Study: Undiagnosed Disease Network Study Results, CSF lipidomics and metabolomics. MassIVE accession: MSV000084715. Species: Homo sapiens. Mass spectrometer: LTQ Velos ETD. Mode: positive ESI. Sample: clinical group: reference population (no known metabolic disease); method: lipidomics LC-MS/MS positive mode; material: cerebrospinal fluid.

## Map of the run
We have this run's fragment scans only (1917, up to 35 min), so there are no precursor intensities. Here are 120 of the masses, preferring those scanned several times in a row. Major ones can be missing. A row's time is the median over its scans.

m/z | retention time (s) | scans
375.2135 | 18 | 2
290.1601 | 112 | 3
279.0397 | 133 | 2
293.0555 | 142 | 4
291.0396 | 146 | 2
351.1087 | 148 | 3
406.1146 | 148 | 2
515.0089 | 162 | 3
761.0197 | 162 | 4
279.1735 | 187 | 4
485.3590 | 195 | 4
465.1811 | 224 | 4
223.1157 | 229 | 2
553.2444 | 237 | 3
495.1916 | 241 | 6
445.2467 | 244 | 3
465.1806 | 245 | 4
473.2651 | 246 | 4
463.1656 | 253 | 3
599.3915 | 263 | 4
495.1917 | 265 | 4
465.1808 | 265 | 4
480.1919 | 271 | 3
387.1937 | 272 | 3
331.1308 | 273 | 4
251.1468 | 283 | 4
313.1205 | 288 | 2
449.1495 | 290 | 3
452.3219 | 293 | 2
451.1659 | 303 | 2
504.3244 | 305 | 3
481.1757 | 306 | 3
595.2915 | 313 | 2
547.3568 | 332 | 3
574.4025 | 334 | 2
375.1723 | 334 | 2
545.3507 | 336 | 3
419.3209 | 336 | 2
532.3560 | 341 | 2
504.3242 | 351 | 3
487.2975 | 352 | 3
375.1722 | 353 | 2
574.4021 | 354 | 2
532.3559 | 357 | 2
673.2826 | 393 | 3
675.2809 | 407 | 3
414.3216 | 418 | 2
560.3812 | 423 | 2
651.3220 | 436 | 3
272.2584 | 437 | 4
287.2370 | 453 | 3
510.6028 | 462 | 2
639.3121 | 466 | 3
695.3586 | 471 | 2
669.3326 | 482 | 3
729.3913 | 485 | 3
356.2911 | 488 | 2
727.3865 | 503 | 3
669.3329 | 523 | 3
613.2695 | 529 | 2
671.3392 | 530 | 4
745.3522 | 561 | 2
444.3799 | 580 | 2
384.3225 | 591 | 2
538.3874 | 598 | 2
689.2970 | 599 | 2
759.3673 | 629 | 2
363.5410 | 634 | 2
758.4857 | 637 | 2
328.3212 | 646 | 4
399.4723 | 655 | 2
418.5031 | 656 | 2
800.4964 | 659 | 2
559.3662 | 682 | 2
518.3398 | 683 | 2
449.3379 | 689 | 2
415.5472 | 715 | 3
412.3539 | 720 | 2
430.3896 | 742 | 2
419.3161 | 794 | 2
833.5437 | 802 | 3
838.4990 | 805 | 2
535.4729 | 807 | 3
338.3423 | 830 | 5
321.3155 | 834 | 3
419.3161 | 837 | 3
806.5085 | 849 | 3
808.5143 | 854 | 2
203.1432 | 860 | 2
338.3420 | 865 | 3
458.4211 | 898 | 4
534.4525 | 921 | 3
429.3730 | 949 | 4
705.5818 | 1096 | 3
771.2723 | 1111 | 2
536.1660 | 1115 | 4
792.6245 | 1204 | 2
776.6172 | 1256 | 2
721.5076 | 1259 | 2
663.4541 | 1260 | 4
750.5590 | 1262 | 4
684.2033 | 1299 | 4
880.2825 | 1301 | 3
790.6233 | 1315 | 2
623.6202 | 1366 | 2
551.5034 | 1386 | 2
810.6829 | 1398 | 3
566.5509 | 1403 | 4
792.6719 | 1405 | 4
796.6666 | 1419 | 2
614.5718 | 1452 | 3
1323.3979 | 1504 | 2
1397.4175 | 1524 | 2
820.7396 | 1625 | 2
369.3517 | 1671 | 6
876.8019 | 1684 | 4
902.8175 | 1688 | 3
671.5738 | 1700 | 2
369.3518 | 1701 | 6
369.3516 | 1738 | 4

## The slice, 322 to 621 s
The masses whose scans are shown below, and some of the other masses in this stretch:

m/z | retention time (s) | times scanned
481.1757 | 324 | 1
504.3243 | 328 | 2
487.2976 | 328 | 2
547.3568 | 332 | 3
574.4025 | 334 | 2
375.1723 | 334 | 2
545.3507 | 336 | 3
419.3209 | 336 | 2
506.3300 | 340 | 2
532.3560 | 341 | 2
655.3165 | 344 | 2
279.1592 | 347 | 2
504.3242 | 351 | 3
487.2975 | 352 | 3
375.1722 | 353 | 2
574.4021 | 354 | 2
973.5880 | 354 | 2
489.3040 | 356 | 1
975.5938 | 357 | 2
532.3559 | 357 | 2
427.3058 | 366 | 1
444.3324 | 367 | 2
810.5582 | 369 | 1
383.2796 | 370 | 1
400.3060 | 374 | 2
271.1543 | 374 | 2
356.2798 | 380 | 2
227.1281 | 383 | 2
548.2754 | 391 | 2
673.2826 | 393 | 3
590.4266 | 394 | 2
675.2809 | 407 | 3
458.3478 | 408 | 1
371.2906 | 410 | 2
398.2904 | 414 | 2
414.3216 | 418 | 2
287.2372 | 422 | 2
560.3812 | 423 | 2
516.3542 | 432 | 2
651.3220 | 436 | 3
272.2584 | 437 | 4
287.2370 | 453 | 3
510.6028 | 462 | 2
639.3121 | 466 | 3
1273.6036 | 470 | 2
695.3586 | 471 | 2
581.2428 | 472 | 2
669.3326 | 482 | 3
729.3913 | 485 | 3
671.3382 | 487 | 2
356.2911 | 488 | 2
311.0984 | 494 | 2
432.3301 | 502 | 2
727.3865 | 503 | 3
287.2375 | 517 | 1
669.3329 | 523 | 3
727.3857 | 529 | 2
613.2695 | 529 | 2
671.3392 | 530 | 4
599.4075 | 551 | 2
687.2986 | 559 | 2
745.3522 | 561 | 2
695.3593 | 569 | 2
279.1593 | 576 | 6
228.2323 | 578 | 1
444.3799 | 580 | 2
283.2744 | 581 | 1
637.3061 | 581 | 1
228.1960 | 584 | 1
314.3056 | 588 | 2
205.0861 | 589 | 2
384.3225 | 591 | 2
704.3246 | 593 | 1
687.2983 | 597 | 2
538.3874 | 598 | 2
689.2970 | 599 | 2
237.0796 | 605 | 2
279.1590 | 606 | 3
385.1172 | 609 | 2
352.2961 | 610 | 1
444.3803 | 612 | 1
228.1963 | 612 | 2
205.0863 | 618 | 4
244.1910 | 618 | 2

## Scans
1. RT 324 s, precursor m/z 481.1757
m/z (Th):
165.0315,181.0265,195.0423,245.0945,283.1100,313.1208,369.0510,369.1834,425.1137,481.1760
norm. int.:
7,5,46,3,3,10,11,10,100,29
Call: Precursor loses C4H8 to 425.1137. Ranked ion formulas (unconfirmed): C20H35O9P2+ 0.38.

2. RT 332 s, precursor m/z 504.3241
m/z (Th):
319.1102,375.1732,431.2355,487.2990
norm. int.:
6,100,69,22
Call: Tentative composition C29H47NO4P+. Confidence 0.59.
Ranked candidates for C29H43O4P [M+NH4]+:
  CC(C)(C)c1cc2c(c(C(C)(C)C)c1)OP(=O)(O)Oc1c(cc(C(C)(C)C)cc1C(C)(C)C)C2 0.47
  none of these 0.53
Peaks:
  m/z 487.2990 C29H44O4P+ (NH3 lost)
  m/z 431.2355 C25H36O4P+ (C4H11N lost)
  m/z 375.1732 C21H28O4P+
  m/z 319.1102 C17H20O4P+

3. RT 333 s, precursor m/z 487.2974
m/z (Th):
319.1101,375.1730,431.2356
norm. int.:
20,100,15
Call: Tentatively CC(C)(C)c1cc2c(c(C(C)(C)C)c1)OP(=O)(O)Oc1c(cc(C(C)(C)C)cc1C(C)(C)C)C2 (C29H43O4P, [M+H]+). Confidence 0.54.
Ranked candidates for C29H43O4P [M+H]+:
  CC(C)(C)c1cc2c(c(C(C)(C)C)c1)OP(=O)(O)Oc1c(cc(C(C)(C)C)cc1C(C)(C)C)C2 0.54
  CC(C)(C)c1ccc2c(C(C)(C)C)c1Cc1c(C(C)(C)C)ccc(c1C(C)(C)C)OP(=O)(O)O2 0.04
  COP1(=O)Oc2c(cc(C(C)(C)C)cc2C(C)(C)C)-c2cc(C(C)(C)C)cc(C(C)(C)C)c2O1 0.04
  CC(C)(C)c1cc2c(c(C(C)(C)C)c1)Cc1c(cc(C(C)(C)C)cc1C(C)(C)C)OP(=O)(O)O2 0.04
  none of these 0.34
Peaks:
  m/z 431.2356 C25H36O4P+ (C4H8 lost)
  m/z 375.1730 C21H28O4P+
  m/z 319.1101 C17H20O4P+

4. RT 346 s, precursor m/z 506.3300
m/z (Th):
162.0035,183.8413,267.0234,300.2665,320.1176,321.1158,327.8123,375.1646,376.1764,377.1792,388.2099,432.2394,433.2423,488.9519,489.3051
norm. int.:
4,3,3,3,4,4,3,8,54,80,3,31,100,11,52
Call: Tentative composition C29H47NO4P+. What was isolated is the M+2 isotope of that ion.

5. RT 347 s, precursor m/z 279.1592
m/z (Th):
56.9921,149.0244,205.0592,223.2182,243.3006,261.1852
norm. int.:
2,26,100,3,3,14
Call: Tentative composition C16H23O4+. Some main peaks are unassigned, so the spectrum may be mixed.

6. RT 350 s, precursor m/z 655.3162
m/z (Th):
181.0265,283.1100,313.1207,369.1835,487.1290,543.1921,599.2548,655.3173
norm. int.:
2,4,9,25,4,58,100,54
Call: Precursor loses C4H8 to 599.2548. Ranked ion formulas (unconfirmed): C40H44N2NaO5+ 0.20.

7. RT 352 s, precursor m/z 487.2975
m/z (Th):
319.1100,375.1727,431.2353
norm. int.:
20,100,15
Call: Tentatively CC(C)(C)c1cc2c(c(C(C)(C)C)c1)OP(=O)(O)Oc1c(cc(C(C)(C)C)cc1C(C)(C)C)C2 (C29H43O4P, [M+H]+). Confidence 0.54.
Ranked candidates for C29H43O4P [M+H]+:
  CC(C)(C)c1cc2c(c(C(C)(C)C)c1)OP(=O)(O)Oc1c(cc(C(C)(C)C)cc1C(C)(C)C)C2 0.54
  CC(C)(C)c1ccc2c(C(C)(C)C)c1Cc1c(C(C)(C)C)ccc(c1C(C)(C)C)OP(=O)(O)O2 0.04
  COP1(=O)Oc2c(cc(C(C)(C)C)cc2C(C)(C)C)-c2cc(C(C)(C)C)cc(C(C)(C)C)c2O1 0.04
  CC(C)(C)c1cc2c(c(C(C)(C)C)c1)Cc1c(cc(C(C)(C)C)cc1C(C)(C)C)OP(=O)(O)O2 0.04
  none of these 0.34
Peaks:
  m/z 431.2353 C25H36O4P+ (C4H8 lost)
  m/z 375.1727 C21H28O4P+
  m/z 319.1100 C17H20O4P+

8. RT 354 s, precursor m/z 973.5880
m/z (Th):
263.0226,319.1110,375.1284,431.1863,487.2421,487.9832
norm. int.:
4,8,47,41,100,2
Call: Appears at about the same time as scan 7, and the two masses fit one molecule, C29H43O4P, as [M+H]+ there and [2M+H]+ here. That would make the ion C58H87O8P2+.
Peaks:
  m/z 431.1863 C27H27O5+
  m/z 375.1284 C20H25O3P2+

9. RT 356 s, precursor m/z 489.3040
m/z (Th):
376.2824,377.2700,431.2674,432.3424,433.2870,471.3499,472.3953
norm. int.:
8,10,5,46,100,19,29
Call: Tentative composition C29H44O4P+. What was isolated is the M+2 isotope of that ion.

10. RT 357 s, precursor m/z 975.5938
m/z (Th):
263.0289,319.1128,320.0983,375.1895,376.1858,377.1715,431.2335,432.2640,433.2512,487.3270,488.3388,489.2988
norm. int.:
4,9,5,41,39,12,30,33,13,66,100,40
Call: Tentative composition C58H87O8P2+. What was isolated is the M+2 isotope of that ion.

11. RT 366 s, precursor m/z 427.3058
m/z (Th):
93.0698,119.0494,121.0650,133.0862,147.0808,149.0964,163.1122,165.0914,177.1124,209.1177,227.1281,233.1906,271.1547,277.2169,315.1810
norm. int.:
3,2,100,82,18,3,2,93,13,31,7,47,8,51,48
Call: Tentatively CC(C)(C)CC(C)(C)c1ccc(OCCOCCOCCOCCOCCO)cc1 (C24H42O6, [M+H]+). Confidence 0.69.
Ranked candidates for C24H42O6 [M+H]+:
  CC(C)(C)CC(C)(C)c1ccc(OCCOCCOCCOCCOCCO)cc1 0.69
  CCCCCC(C)(C)c1ccc(OCCOCCOCCOCCOCCO)cc1 0.04
  none of these 0.27
Peaks:
  m/z 315.1810 C16H27O6+
  m/z 277.2169 C18H29O2+
  m/z 271.1547 C14H23O5+
  m/z 233.1906 C16H25O+
  m/z 227.1281 C12H19O4+
  m/z 209.1177 C12H17O3+
  m/z 165.0914 C10H13O2+
  m/z 147.0808 C10H11O+
  m/z 121.0650 C8H9O+

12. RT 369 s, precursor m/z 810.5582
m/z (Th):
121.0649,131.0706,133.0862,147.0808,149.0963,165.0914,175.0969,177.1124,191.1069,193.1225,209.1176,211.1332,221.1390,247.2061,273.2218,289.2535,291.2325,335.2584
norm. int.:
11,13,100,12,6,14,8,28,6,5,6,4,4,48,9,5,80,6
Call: [M+NH4]+ of C41H76O14; a weak lead is CCCCCCCCCc1ccc(OCCOCCOCCOCCOCCOCCOCCOCCOCCOCCOCCOCCOCCO)cc1 or something close to it. Confidence 0.53.
Ranked candidates for C41H76O14 [M+NH4]+:
  CCCCCCCCCc1ccc(OCCOCCOCCOCCOCCOCCOCCOCCOCCOCCOCCOCCOCCO)cc1 0.38
  CCC(C)CCC(CC)c1ccc(OCCOCCOCCOCCOCCOCCOCCOCCOCCOCCOCCOCCOCCO)cc1 0.06
  CCCCCCC(C)(C)c1ccc(OCCOCCOCCOCCOCCOCCOCCOCCOCCOCCOCCOCCOCCO)cc1 0.05
  CCCCCC(C)(CC)c1ccc(OCCOCCOCCOCCOCCOCCOCCOCCOCCOCCOCCOCCOCCO)cc1 0.04
  none of these 0.47
Peaks:
  m/z 335.2584 C21H35O3+
  m/z 291.2325 C19H31O2+
  m/z 289.2535 C20H33O+
  m/z 273.2218 C19H29O+
  m/z 247.2061 C17H27O+
  m/z 221.1390 C10H21O5+
  m/z 211.1332 C12H19O3+
  m/z 209.1176 C12H17O3+
  m/z 193.1225 C12H17O2+
  m/z 191.1069 C12H15O2+
  m/z 177.1124 C8H17O4+
  m/z 175.0969 C8H15O4+
  m/z 165.0914 C10H13O2+
  m/z 149.0963 C10H13O+
  m/z 147.0808 C10H11O+
  m/z 133.0862 C6H13O3+
  m/z 131.0706 C6H11O3+
  m/z 121.0649 C8H9O+

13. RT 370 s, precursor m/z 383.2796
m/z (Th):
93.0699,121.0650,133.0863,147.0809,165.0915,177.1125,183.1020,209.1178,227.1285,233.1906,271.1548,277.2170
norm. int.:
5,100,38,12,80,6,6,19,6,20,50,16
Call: [M+H]+ of C22H38O5, probably Triton X-45(n=4), CC(C)(C)CC(C)(C)c1ccc(OCCOCCOCCOCCO)cc1. Confidence 0.75. Likely class: Benzene and substituted derivatives.
Ranked candidates for C22H38O5 [M+H]+:
  Triton X-45(n=4), CC(C)(C)CC(C)(C)c1ccc(OCCOCCOCCOCCO)cc1 0.75
  none of these 0.25
Peaks:
  m/z 277.2170 C18H29O2+ from *CCOCCOc1ccc(C(C)(C)CC(C)(C)C)cc1
  m/z 271.1548 C14H23O5+ from *c1ccc(OCCOCCOCCOCCO)cc1
  m/z 233.1906 C16H25O+ from *CCOc1ccc(C(C)(C)CC(C)(C)C)cc1
  m/z 227.1285 C12H19O4+
  m/z 209.1178 C12H17O3+
  m/z 183.1020 C10H15O3+
  m/z 165.0915 C10H13O2+
  m/z 147.0809 C10H11O+
  m/z 121.0650 C8H9O+
  m/z 93.0699 C7H9+

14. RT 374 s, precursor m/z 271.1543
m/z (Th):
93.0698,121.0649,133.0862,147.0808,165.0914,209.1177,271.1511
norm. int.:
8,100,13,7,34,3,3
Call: The ion is C14H23O5+. Confidence 1.00.
Peaks:
  m/z 165.0914 C10H13O2+
  m/z 147.0808 C10H11O+
  m/z 133.0862 C6H13O3+
  m/z 121.0649 C8H9O+
  m/z 93.0698 C7H9+

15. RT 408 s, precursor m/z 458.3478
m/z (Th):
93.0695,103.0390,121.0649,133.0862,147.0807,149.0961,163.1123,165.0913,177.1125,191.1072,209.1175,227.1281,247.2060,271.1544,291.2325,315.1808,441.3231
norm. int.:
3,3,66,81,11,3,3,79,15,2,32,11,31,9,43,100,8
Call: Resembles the [M+NH4]+ spectrum of MG 18:3 (m/z 370.2952); the precursor differs by +C4H8O2. Formula C25H44O6, [M+NH4]+. The scaffold is a hypothesis.
Peaks:
  m/z 315.1808 C16H27O6+
  m/z 271.1544 C14H23O5+
  m/z 247.2060 C17H27O+
  m/z 227.1281 C12H19O4+
  m/z 209.1175 C12H17O3+
  m/z 165.0913 C10H13O2+
  m/z 147.0807 C10H11O+
  m/z 121.0649 C8H9O+
  m/z 93.0695 C7H9+

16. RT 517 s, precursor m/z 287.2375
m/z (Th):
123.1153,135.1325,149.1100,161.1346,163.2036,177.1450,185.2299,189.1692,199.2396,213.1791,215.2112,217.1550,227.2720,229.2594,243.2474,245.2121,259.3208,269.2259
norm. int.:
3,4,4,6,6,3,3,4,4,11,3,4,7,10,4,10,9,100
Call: The ion is C20H31O+. Confidence 0.94.
Peaks:
  m/z 269.2259 C20H29+ (H2O lost)

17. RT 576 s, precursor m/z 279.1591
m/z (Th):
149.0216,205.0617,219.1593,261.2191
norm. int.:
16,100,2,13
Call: The ion is C16H23O4+. A better scan would help confirm this. Some main peaks are unassigned, so the spectrum may be mixed.

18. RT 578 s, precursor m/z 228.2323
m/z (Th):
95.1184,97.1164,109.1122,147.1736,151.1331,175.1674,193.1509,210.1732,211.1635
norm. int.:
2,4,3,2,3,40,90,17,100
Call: The ion is C14H30NO+. A better scan would help confirm this. Some main peaks are unassigned, so the spectrum may be mixed.

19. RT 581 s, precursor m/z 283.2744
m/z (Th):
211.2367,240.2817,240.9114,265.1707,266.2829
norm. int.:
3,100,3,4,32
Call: Tentative composition C17H35N2O+. A better scan would help confirm this. Some main peaks are unassigned, so the spectrum may be mixed.

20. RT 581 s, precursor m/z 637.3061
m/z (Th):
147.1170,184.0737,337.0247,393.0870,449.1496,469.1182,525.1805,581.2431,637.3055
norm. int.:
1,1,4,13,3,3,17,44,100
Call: Precursor loses C4H8 to 581.2431. Ranked ion formulas (unconfirmed): C29H49O15+ 0.81. The first would be C29H48O15 as [M+H]+. Under C29H49O15+: assigned ions: 581.2431 C25H41O15+, 525.1805 C21H33O15+, 469.1182 C17H25O15+, 449.1496 C15H29O15+, 393.0870 C11H21O15+.

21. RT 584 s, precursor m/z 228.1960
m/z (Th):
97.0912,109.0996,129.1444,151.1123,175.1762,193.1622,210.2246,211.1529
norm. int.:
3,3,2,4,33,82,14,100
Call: The ion is C13H26NO2+. A better scan would help confirm this. Some main peaks are unassigned, so the spectrum may be mixed.

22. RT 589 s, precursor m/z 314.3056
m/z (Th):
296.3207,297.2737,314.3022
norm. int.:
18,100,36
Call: Tentative composition C19H40NO2+. Some main peaks are unassigned, so the spectrum may be mixed.

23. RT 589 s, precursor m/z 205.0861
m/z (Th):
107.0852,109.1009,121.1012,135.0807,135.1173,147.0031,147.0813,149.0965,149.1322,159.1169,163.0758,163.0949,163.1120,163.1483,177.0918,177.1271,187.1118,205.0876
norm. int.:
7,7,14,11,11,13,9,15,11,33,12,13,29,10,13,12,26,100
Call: Tentative composition C12H13O3+. A better scan would help confirm this.

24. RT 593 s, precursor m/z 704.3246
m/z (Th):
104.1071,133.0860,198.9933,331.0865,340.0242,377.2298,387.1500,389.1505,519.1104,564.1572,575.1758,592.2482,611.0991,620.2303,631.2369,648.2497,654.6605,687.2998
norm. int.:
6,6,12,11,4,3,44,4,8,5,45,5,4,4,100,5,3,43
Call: Precursor loses NH3 to 687.2998. Small ions: 133.0860 C6H13O3+, 104.1071 C5H14NO+.

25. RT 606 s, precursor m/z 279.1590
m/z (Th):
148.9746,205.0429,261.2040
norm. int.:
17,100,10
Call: The ion is C16H23O4+. A better scan would help confirm this. Some main peaks are unassigned, so the spectrum may be mixed.

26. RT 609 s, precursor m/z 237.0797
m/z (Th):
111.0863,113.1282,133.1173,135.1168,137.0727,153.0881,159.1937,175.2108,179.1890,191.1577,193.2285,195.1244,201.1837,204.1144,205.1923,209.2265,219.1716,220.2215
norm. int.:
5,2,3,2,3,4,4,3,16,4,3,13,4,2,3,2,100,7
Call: Tentative composition C12H14ClN2O+. A better scan would help confirm this.

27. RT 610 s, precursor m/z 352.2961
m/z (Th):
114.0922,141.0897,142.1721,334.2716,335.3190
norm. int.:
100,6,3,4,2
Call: Tentative composition C20H38N3O2+. Confidence 0.74.
Peaks:
  m/z 114.0922 C6H12NO+

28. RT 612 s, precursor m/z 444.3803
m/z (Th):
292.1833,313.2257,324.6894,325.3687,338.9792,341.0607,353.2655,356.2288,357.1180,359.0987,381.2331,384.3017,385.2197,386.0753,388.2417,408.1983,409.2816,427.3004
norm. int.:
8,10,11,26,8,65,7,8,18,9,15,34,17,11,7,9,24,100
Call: Reads as siloxane background ion. A better scan would help confirm this. Confidence 0.93.

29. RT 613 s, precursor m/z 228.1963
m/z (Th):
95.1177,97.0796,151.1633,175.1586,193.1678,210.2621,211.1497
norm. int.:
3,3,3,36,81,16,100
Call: The ion is C13H26NO2+. A better scan would help confirm this. Some main peaks are unassigned, so the spectrum may be mixed.

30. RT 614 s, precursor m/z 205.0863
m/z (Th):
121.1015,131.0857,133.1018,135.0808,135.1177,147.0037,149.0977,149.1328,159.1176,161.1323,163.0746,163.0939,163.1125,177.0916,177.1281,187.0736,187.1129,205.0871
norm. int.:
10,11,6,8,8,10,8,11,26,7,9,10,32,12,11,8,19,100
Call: Tentative composition C12H13O3+. A better scan would help confirm this.

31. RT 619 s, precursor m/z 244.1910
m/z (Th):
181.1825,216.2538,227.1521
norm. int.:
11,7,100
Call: The ion is C13H26NO3+.

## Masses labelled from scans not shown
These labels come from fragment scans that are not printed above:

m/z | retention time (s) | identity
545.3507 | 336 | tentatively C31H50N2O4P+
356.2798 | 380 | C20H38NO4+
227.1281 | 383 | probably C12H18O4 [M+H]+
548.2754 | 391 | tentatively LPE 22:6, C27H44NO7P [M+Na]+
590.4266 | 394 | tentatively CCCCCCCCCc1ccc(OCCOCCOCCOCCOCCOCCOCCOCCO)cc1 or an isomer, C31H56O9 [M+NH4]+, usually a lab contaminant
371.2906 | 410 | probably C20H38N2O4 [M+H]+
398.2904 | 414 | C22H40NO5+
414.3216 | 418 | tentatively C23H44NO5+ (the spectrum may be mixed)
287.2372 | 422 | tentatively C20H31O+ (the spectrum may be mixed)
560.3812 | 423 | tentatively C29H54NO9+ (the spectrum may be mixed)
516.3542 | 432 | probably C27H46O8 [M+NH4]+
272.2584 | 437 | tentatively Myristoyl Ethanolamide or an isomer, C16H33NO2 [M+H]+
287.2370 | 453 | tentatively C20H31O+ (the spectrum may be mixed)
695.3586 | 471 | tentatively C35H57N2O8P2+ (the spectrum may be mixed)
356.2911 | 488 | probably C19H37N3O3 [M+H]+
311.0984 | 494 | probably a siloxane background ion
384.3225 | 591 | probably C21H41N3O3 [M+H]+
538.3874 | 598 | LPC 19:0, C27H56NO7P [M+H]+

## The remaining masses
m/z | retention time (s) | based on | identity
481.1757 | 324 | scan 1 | unassigned
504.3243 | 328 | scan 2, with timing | probably [M+NH4]+ of the molecule that gives 487.2976 (C29H43O4P), usually a lab contaminant
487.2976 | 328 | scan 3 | tentatively CC(C)(C)c1cc2c(c(C(C)(C)C)c1)OP(=O)(O)Oc1c(cc(C(C)(C)C)cc1C(C)(C)C)C2, C29H43O4P [M+H]+, usually a lab contaminant
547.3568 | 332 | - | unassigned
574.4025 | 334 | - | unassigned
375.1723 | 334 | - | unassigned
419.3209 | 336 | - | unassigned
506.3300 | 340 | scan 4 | perhaps an isotope peak of C29H47NO4P+
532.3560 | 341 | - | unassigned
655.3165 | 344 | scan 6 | unassigned
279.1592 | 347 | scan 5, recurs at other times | tentatively C16H23O4+ (the spectrum may be mixed) (perhaps background, or a peak's tail)
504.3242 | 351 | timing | probably [M+NH4]+ of the molecule that gives 487.2975 (C29H43O4P), usually a lab contaminant
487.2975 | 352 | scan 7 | tentatively CC(C)(C)c1cc2c(c(C(C)(C)C)c1)OP(=O)(O)Oc1c(cc(C(C)(C)C)cc1C(C)(C)C)C2, C29H43O4P [M+H]+, usually a lab contaminant
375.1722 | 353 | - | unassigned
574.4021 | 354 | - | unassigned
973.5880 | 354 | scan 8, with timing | probably [2M+H]+ of the molecule that gives 487.2975 (C29H43O4P), usually a lab contaminant
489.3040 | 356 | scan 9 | perhaps an isotope peak of C29H44O4P+
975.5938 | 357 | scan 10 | perhaps an isotope peak of C58H87O8P2+
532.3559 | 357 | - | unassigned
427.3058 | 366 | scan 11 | tentatively CC(C)(C)CC(C)(C)c1ccc(OCCOCCOCCOCCOCCO)cc1, C24H42O6 [M+H]+, usually a lab contaminant
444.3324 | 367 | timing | probably [M+NH4]+ of the molecule that gives 427.3058 (tentatively CC(C)(C)CC(C)(C)c1ccc(OCCOCCOCCOCCOCCO)cc1), usually a lab contaminant
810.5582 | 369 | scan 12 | tentatively CCCCCCCCCc1ccc(OCCOCCOCCOCCOCCOCCOCCOCCOCCOCCOCCOCCOCCO)cc1 or an isomer, C41H76O14 [M+NH4]+, usually a lab contaminant
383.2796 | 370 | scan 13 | likely Triton X-45(n=4), C22H38O5 [M+H]+, usually a lab contaminant
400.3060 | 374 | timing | probably [M+NH4]+ of the molecule that gives 383.2796 (likely Triton X-45(n=4)), usually a lab contaminant
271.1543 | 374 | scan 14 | C14H23O5+
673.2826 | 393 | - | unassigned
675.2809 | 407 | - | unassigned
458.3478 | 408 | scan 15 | probably C25H44O6 [M+NH4]+
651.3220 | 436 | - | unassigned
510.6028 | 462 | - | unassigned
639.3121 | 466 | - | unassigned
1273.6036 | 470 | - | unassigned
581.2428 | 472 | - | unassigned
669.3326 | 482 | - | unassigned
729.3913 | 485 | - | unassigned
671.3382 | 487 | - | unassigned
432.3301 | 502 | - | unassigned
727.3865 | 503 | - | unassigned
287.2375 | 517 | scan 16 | C20H31O+
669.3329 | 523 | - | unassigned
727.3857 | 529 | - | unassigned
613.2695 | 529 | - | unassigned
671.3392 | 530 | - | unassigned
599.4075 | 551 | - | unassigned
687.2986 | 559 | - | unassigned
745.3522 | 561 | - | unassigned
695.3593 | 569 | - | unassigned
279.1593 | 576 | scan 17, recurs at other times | probably C16H23O4+ (the spectrum may be mixed) (perhaps background, or a peak's tail)
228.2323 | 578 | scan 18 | probably C14H30NO+ (the spectrum may be mixed)
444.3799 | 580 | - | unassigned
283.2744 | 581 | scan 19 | tentatively C17H35N2O+ (the spectrum may be mixed)
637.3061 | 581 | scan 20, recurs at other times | unassigned (perhaps background, or a peak's tail)
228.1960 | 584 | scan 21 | probably C13H26NO2+ (the spectrum may be mixed)
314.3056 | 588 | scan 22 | tentatively C19H40NO2+ (the spectrum may be mixed)
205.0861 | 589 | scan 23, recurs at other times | tentatively C12H13O3+ (perhaps background, or a peak's tail)
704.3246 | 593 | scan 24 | unassigned
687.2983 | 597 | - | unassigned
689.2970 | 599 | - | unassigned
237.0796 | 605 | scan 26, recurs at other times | tentatively C12H14ClN2O+ (perhaps background, or a peak's tail)
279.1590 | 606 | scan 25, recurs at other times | probably C16H23O4+ (the spectrum may be mixed) (perhaps background, or a peak's tail)
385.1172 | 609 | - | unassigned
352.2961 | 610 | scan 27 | tentatively C20H38N3O2+
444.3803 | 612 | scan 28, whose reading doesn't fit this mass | unassigned
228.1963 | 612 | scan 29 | probably C13H26NO2+ (the spectrum may be mixed)
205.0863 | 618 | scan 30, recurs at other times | tentatively C12H13O3+ (perhaps background, or a peak's tail)
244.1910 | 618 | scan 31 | probably C13H26NO3+

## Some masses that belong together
- At 328 s, 2 masses probably come from one molecule, tentatively CC(C)(C)c1cc2c(c(C(C)(C)C)c1)OP(=O)(O)Oc1c(cc(C(C)(C)C)cc1C(C)(C)C)C2 (C29H43O4P), usually a lab contaminant: 487.2976 [M+H]+ and 504.3243 [M+NH4]+.
- At 352 s, 3 masses probably come from one molecule, tentatively CC(C)(C)c1cc2c(c(C(C)(C)C)c1)OP(=O)(O)Oc1c(cc(C(C)(C)C)cc1C(C)(C)C)C2 (C29H43O4P), usually a lab contaminant: 487.2975 [M+H]+, 504.3242 [M+NH4]+ and 973.5880 [2M+H]+.
- At 366 s, 2 masses probably come from one molecule, tentatively CC(C)(C)CC(C)(C)c1ccc(OCCOCCOCCOCCOCCO)cc1 (C24H42O6), usually a lab contaminant: 427.3058 [M+H]+ and 444.3324 [M+NH4]+.
- At 370 s, 2 masses probably come from one molecule, likely Triton X-45(n=4) (C22H38O5), usually a lab contaminant: 383.2796 [M+H]+ and 400.3060 [M+NH4]+.